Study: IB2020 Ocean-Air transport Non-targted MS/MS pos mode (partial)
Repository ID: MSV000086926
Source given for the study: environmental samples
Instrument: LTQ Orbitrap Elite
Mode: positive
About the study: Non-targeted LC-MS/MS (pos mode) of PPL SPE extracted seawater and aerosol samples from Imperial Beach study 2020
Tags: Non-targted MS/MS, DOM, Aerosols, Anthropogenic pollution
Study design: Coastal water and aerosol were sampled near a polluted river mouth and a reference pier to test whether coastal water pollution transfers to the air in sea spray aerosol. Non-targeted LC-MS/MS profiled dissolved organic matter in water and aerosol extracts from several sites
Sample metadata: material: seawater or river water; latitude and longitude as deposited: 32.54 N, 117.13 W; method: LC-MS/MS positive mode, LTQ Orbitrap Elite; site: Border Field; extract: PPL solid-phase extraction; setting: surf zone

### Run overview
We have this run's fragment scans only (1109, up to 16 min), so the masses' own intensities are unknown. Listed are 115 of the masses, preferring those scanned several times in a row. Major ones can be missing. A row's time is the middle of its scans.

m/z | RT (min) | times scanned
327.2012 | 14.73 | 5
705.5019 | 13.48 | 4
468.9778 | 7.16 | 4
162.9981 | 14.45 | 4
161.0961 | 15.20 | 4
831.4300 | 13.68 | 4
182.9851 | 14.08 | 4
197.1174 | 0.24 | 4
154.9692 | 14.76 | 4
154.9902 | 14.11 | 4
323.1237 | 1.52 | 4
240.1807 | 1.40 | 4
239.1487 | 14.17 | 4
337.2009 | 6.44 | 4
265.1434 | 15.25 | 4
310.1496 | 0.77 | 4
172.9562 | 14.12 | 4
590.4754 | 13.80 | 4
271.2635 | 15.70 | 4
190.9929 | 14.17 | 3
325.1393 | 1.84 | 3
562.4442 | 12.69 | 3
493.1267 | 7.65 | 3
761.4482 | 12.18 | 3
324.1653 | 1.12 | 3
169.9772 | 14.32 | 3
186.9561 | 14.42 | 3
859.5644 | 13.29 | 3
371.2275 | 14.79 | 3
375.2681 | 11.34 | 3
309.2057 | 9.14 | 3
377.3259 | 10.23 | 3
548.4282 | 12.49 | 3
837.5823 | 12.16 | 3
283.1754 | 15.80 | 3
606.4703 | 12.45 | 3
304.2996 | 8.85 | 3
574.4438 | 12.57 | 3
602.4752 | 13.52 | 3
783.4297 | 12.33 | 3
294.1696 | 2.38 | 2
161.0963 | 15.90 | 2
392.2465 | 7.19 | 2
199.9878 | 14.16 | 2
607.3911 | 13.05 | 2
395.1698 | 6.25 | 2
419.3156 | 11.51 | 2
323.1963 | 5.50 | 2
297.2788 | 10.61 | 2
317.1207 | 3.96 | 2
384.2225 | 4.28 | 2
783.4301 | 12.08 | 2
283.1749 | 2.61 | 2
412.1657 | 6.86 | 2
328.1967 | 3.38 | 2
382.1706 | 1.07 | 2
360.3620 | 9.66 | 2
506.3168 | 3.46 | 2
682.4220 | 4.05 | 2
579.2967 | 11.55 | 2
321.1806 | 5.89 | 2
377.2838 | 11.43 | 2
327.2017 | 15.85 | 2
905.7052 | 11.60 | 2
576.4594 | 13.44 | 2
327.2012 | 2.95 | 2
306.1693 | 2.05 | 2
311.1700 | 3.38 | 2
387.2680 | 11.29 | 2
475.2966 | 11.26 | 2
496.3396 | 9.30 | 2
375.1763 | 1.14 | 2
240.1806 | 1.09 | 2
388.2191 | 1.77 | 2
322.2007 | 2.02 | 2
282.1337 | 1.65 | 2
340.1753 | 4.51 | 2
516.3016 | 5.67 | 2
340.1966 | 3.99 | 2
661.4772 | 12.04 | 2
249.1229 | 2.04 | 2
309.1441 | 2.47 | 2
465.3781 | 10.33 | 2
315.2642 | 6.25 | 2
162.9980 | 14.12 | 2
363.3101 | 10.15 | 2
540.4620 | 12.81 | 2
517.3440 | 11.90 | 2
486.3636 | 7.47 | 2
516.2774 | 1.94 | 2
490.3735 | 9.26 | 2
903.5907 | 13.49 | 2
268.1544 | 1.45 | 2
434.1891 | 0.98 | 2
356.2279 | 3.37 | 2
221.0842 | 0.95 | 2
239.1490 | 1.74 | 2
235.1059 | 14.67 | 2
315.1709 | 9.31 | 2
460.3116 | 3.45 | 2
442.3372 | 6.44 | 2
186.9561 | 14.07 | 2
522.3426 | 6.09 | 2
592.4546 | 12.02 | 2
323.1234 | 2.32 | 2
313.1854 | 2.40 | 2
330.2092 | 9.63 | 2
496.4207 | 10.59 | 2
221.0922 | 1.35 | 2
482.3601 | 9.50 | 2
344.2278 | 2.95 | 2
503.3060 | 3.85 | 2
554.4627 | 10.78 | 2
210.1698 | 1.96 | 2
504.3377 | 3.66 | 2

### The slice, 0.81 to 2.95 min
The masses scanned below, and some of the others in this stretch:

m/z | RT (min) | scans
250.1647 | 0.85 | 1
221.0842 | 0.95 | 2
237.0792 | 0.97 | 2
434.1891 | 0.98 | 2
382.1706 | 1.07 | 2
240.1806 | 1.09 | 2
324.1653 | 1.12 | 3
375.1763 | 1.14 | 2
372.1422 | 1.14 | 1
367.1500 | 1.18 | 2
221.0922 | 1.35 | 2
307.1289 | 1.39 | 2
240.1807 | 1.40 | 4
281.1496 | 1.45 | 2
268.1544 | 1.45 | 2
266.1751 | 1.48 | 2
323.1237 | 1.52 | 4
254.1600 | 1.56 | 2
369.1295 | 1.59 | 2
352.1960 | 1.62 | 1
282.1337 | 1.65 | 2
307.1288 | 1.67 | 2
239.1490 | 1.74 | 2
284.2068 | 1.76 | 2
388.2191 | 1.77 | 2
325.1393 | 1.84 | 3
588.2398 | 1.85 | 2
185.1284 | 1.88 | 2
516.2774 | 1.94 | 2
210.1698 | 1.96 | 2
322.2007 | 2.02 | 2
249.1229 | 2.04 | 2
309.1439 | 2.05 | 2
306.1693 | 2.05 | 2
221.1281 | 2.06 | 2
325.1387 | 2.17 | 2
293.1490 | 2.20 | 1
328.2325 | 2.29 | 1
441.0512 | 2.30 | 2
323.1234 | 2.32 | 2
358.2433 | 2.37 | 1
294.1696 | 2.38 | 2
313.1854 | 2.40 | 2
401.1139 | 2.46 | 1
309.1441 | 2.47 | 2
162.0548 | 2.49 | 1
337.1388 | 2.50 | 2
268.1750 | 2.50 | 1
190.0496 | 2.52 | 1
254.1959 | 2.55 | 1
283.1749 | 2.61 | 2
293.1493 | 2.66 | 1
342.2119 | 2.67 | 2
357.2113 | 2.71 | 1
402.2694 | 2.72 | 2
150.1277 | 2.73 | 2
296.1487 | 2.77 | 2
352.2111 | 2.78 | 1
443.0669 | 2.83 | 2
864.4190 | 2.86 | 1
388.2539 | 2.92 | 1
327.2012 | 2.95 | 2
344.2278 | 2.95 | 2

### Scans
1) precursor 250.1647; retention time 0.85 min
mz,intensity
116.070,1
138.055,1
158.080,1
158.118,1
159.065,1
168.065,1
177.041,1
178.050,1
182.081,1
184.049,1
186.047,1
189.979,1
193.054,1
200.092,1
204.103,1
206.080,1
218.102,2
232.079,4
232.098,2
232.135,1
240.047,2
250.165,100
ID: Best ion formula, uncertain: C11H24NO5+. This ion alone may not settle the call.

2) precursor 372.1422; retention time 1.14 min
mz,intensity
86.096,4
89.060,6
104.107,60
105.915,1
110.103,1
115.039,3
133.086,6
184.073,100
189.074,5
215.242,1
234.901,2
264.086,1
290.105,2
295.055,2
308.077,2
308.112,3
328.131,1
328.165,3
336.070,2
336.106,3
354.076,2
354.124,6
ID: Likely formula C13H26NO9P ([M+H]+, ion C13H27NO9P+). Likely class: Glycerophospholipids.
Assigned peaks: 189.074 C8H13O5+ (C5H14NO4P lost); 184.073 C5H15NO4P+ (C8H12O5 lost); 133.086 C6H13O3+; 104.107 C5H14NO+; 89.060 C4H9O2+

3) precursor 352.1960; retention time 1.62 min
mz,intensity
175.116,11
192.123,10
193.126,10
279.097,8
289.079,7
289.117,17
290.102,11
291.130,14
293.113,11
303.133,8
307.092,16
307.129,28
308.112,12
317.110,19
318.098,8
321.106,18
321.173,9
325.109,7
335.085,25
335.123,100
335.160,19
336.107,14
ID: Best ion formula, uncertain: C15H30NO8+. A better scan would help confirm this. Some main peaks are unassigned, so the spectrum may be mixed.

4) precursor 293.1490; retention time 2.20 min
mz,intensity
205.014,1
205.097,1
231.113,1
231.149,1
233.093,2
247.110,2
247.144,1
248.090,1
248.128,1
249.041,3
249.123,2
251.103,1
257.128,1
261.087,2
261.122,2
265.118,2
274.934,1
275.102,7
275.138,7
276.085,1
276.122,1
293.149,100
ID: The ion is C15H21N2O4+. A better scan would help confirm this.

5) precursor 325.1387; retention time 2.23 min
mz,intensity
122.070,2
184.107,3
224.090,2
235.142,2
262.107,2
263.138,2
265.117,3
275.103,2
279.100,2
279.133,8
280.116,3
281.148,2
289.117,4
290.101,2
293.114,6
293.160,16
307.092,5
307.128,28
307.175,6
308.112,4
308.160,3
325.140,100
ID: Likely formula C15H20N2O6 ([M+H]+, ion C15H21N2O6+).
Assigned peaks: 325.140 C15H21N2O6+ precursor; 308.112 C15H18NO6+ (NH3 lost); 307.128 C15H19N2O5+ (H2O lost); 290.101 C15H16NO5+ (H2O + NH3 lost); 289.117 C15H17N2O4+ (2 H2O lost); 281.148 C14H21N2O4+ (CO2 lost); 280.116 C14H18NO5+ (CH3NO lost); 279.133 C14H19N2O4+ (CH2O2 lost); 265.117 C13H17N2O4+ (C2H4O2 lost); 263.138 C14H19N2O3+ (CH2O3 lost); 262.107 C14H16NO4+ (CH5NO2 lost); 235.142 C13H19N2O2+ (C2H2O4 lost); 224.090 C11H14NO4+ (C4H7NO2 lost)

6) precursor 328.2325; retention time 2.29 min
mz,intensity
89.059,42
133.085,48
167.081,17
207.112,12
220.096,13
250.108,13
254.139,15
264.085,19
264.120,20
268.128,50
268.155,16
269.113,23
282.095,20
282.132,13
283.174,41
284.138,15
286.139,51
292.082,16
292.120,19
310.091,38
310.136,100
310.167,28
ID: Best ion formula, uncertain: C14H34NO7+. A better scan would help confirm this.

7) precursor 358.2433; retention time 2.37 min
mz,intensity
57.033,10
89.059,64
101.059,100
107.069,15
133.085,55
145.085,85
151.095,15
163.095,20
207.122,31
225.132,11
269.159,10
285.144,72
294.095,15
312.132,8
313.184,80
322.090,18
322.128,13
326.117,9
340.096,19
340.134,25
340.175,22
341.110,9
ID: Likely formula C15H32O8 ([M+NH4]+, ion C15H36NO8+).
Assigned peaks: 313.184 C13H29O8+ (C2H7N lost); 269.159 C11H25O7+ (C4H11NO lost); 225.132 C9H21O6+ (C6H15NO2 lost); 163.095 C7H15O4+; 151.095 C6H15O4+; 145.085 C7H13O3+; 133.085 C6H13O3+; 107.069 C4H11O3+; 101.059 C5H9O2+; 89.059 C4H9O2+; 57.033 C3H5O+

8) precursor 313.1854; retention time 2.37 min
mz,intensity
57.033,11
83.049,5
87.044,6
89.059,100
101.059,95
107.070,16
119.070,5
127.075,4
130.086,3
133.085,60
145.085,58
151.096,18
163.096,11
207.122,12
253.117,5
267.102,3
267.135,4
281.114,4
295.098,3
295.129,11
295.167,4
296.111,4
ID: Tentative formulas, best first: C13H29O8+ 0.56. The first would be C13H28O8 as [M+H]+. Assuming C13H29O8+: fragment formulas: 207.122 C9H19O5+, 163.096 C7H15O4+, 151.096 C6H15O4+, 145.085 C7H13O3+, 133.085 C6H13O3+, 127.075 C7H11O2+, 119.070 C5H11O3+, 107.070 C4H11O3+, 101.059 C5H9O2+, 89.059 C4H9O2+, 87.044 C4H7O2+, 83.049 C5H7O+, 57.033 C3H5O+.

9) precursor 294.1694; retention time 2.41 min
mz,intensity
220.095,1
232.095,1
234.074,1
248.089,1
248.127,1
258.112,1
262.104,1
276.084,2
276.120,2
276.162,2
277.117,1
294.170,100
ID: Best ion formula, uncertain: C16H24NO4+. This ion alone may not settle the call.

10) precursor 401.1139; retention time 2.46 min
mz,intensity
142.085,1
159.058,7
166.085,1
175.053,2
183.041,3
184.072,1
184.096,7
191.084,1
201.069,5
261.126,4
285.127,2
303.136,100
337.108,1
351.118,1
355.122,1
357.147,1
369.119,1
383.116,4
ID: [M+H]+ of C13H25N2O8PS; best candidate, uncertain: S-acetylphosphopantotheine, CC(=O)SCCNC(=O)CCNC(=O)C(O)C(C)(C)COP(=O)(O)O.
Assigned peaks: 303.136 C13H23N2O4S+ (H3PO4 lost); 261.126 C11H21N2O3S+ (C2H5O5P lost); 201.069 C8H13N2O2S+; 184.096 C9H14NO3+; 159.058 C6H11N2OS+
Chance of each structure for C13H25N2O8PS [M+H]+: S-acetylphosphopantotheine, CC(=O)SCCNC(=O)CCNC(=O)C(O)C(C)(C)COP(=O)(O)O 66%; other 34%

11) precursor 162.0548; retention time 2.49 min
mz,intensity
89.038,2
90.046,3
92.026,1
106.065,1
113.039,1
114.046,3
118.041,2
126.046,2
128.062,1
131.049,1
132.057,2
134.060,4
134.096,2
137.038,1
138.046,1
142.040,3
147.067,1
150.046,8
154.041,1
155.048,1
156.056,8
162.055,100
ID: The ion is C9H8NO2+.

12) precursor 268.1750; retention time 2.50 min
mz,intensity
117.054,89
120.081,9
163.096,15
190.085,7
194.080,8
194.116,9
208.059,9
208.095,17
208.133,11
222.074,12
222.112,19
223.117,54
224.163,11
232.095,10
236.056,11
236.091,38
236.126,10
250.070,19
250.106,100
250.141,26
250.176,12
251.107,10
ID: The ion is C11H26NO6+. A better scan would help confirm this.

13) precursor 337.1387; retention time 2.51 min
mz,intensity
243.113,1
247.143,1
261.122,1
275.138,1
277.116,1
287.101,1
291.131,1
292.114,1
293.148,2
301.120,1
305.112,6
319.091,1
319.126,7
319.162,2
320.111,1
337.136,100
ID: Best ion formula, uncertain: C16H21N2O6+.

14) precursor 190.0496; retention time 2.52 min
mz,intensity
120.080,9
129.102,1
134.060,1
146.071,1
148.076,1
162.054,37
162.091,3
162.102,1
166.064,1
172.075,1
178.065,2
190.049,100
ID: Likely formula C10H7NO3 ([M+H]+, ion C10H8NO3+). A better scan would help confirm this.
Assigned peaks: 190.049 C10H8NO3+ precursor; 162.054 C9H8NO2+ (CO lost)
Chance of each structure for C10H7NO3 [M+H]+: Kynurenic acid, O=C(O)c1cc(=O)c2ccccc2[nH]1 39%; (8-hydroxyquinolin-2-yl) formate, O=COc1ccc2cccc(O)c2n1 7%; 8-hydroxy-2-methylquinoline-5,6-dione, Cc1ccc2c(n1)C(O)=CC(=O)C2=O 4%; other 50%

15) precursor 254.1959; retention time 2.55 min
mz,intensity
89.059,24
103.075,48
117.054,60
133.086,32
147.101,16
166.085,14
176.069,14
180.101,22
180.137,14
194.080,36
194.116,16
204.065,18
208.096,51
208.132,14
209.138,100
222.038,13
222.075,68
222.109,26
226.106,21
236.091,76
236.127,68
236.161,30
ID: Best ion formula, uncertain: C11H28NO5+. A better scan would help confirm this.

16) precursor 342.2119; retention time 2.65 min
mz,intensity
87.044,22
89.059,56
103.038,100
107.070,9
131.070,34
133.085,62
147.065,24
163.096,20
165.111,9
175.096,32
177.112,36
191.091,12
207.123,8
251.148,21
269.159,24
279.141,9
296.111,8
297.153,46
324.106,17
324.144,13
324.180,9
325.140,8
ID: Tentatively CCOC(=O)COCCOCCOCCOCCOCCO or a related isomer (C14H28O8, [M+NH4]+).
Assigned peaks: 297.153 C12H25O8+ (C2H7N lost); 269.159 C11H25O7+ (C3H7NO lost); 251.148 C11H23O6+ (C3H9NO2 lost); 207.123 C9H19O5+ (C5H13NO3 lost); 177.112 C8H17O4+ (C6H15NO4 lost); 175.096 C8H15O4+; 165.111 C7H17O4+ (C7H15NO4 lost); 163.096 C7H15O4+ (C7H17NO4 lost); 147.065 C6H11O4+; 133.085 C6H13O3+; 131.070 C6H11O3+; 107.070 C4H11O3+; 103.038 C4H7O3+; 89.059 C4H9O2+; 87.044 C4H7O2+
Chance of each structure for C14H28O8 [M+NH4]+: CCOC(=O)COCCOCCOCCOCCOCCO 42%; other 58%

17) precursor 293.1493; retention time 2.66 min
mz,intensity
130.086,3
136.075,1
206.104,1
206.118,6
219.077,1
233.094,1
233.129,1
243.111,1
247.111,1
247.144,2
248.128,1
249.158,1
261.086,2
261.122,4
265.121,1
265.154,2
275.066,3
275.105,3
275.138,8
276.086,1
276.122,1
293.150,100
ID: The ion is C15H21N2O4+. A better scan would help confirm this.
Assigned peaks: 293.150 C15H21N2O4+ precursor; 276.122 C15H18NO4+ (NH3 lost); 275.138 C15H19N2O3+ (H2O lost); 265.154 C14H21N2O3+ (CO lost); 261.122 C14H17N2O3+ (CH4O lost); 249.158 C14H21N2O2+ (CO2 lost); 248.128 C14H18NO3+ (CH3NO lost); 243.111 C14H15N2O2+; 206.104 C11H14N2O2+•; 136.075 C8H10NO+ (C7H11NO3 lost); 130.086 C6H12NO2+ (C9H9NO2 lost)

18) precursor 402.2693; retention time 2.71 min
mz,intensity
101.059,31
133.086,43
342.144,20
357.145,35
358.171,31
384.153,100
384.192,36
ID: Best ion formula, uncertain: C17H40NO9+. A better scan would help confirm this.

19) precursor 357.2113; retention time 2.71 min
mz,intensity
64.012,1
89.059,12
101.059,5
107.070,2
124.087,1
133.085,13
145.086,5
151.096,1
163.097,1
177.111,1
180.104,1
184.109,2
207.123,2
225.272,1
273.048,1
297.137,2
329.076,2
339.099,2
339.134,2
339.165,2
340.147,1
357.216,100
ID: Fragments with one fitting formula: 163.097 C8H11N4+, 151.096 C6H15O4+, 145.086 C7H13O3+, 133.085 C6H13O3+, 107.070 C4H11O3+, 101.059 C5H9O2+, 89.059 C4H9O2+. Tentative formulas, best first: C15H33O9+ 0.41.

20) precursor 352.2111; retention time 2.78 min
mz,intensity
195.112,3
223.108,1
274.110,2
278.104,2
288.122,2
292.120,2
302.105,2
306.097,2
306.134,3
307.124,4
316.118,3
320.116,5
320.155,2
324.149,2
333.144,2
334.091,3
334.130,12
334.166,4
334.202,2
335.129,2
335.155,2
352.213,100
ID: Unassigned.

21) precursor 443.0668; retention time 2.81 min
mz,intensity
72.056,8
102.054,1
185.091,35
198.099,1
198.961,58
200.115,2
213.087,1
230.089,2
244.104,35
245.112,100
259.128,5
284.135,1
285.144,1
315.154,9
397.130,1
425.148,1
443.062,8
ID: Tentative formulas, best first: C18H20ClN2O7S+ 0.10.

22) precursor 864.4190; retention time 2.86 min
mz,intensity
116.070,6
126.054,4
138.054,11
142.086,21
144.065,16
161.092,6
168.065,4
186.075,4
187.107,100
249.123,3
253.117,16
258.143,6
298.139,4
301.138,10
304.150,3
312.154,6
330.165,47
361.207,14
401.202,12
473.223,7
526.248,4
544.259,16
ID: Likely formula C36H61N7O17 ([M+H]+, ion C36H62N7O17+).
Assigned peaks: 473.223 C20H33N4O9+; 401.202 C17H29N4O7+; 361.207 C15H29N4O6+; 330.165 C14H24N3O6+; 312.154 C14H22N3O5+; 301.138 C13H21N2O6+; 258.143 C11H20N3O4+; 253.117 C12H17N2O4+; 187.107 C8H15N2O3+; 168.065 C8H10NO3+; 161.092 C6H13N2O3+; 144.065 C6H10NO3+; 142.086 C7H12NO2+; 138.054 C7H8NO2+; 126.054 C6H8NO2+; 116.070 C5H10NO2+

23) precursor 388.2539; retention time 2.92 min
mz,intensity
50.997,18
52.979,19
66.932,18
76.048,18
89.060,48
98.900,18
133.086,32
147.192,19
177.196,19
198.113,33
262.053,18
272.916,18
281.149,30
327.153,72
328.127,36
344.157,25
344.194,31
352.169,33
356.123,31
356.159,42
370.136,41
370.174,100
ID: Best ion formula, uncertain: C16H38NO9+. A better scan would help confirm this.

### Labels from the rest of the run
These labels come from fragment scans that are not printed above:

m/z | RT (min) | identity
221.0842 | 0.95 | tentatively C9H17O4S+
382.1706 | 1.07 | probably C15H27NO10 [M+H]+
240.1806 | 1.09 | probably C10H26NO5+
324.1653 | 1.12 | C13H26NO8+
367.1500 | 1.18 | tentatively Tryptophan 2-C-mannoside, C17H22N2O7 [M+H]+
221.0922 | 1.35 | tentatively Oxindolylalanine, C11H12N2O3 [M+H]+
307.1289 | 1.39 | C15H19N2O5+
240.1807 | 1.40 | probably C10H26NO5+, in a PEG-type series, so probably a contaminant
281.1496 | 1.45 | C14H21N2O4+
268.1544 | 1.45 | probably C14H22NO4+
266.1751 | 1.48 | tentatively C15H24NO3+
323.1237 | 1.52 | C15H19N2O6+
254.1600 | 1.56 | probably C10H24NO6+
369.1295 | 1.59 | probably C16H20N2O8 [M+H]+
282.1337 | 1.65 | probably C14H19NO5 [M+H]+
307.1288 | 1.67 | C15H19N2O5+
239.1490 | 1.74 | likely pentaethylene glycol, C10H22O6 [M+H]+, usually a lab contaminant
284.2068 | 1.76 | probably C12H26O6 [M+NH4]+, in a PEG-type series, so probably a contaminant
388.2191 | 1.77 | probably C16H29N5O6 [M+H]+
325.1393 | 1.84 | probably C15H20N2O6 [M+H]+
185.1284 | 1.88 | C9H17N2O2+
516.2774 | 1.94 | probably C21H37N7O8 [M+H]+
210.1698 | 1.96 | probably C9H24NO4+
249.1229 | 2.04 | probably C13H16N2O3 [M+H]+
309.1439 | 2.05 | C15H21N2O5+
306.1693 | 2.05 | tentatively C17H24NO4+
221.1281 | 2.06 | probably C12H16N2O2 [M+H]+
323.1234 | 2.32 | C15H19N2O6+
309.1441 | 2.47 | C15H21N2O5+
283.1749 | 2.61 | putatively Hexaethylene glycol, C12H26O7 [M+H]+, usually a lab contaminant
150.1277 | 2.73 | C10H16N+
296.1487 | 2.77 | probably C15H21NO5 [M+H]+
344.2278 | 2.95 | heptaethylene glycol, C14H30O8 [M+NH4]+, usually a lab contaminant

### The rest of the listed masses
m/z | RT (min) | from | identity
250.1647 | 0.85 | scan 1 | tentatively C11H24NO5+
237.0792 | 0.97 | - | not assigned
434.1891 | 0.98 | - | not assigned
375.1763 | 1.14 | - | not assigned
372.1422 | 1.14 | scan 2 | probably C13H26NO9P [M+H]+
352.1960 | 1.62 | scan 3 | tentatively C15H30NO8+ (the spectrum may be mixed)
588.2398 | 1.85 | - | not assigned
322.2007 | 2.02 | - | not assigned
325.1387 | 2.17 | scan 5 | probably C15H20N2O6 [M+H]+
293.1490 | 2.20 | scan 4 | probably C15H21N2O4+
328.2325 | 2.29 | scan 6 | tentatively C14H34NO7+, in a PEG-type series, so probably a contaminant
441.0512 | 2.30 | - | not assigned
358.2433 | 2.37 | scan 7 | probably C15H32O8 [M+NH4]+
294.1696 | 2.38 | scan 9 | tentatively C16H24NO4+
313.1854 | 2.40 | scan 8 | not assigned
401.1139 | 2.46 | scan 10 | tentatively S-acetylphosphopantotheine, C13H25N2O8PS [M+H]+
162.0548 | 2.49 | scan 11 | probably C9H8NO2+
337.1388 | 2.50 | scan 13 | tentatively C16H21N2O6+
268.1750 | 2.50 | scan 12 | probably C11H26NO6+, in a PEG-type series, so probably a contaminant
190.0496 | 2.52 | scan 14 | probably C10H7NO3 [M+H]+
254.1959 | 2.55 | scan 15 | tentatively C11H28NO5+
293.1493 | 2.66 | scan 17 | probably C15H21N2O4+
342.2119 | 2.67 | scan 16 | tentatively CCOC(=O)COCCOCCOCCOCCOCCO or an isomer, C14H28O8 [M+NH4]+, usually a lab contaminant
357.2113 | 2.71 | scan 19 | not assigned
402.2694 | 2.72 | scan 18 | tentatively C17H40NO9+
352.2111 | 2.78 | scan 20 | not assigned
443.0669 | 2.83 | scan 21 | not assigned
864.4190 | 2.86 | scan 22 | probably C36H61N7O17 [M+H]+
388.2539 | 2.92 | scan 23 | tentatively C16H38NO9+
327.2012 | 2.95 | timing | probably [M+H]+ of the molecule that gives 344.2278 (heptaethylene glycol), usually a lab contaminant

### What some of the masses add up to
- At 2.95 min, 2 masses probably come from one molecule, heptaethylene glycol (C14H30O8), usually a lab contaminant: 344.2278 [M+NH4]+ and 327.2012 [M+H]+.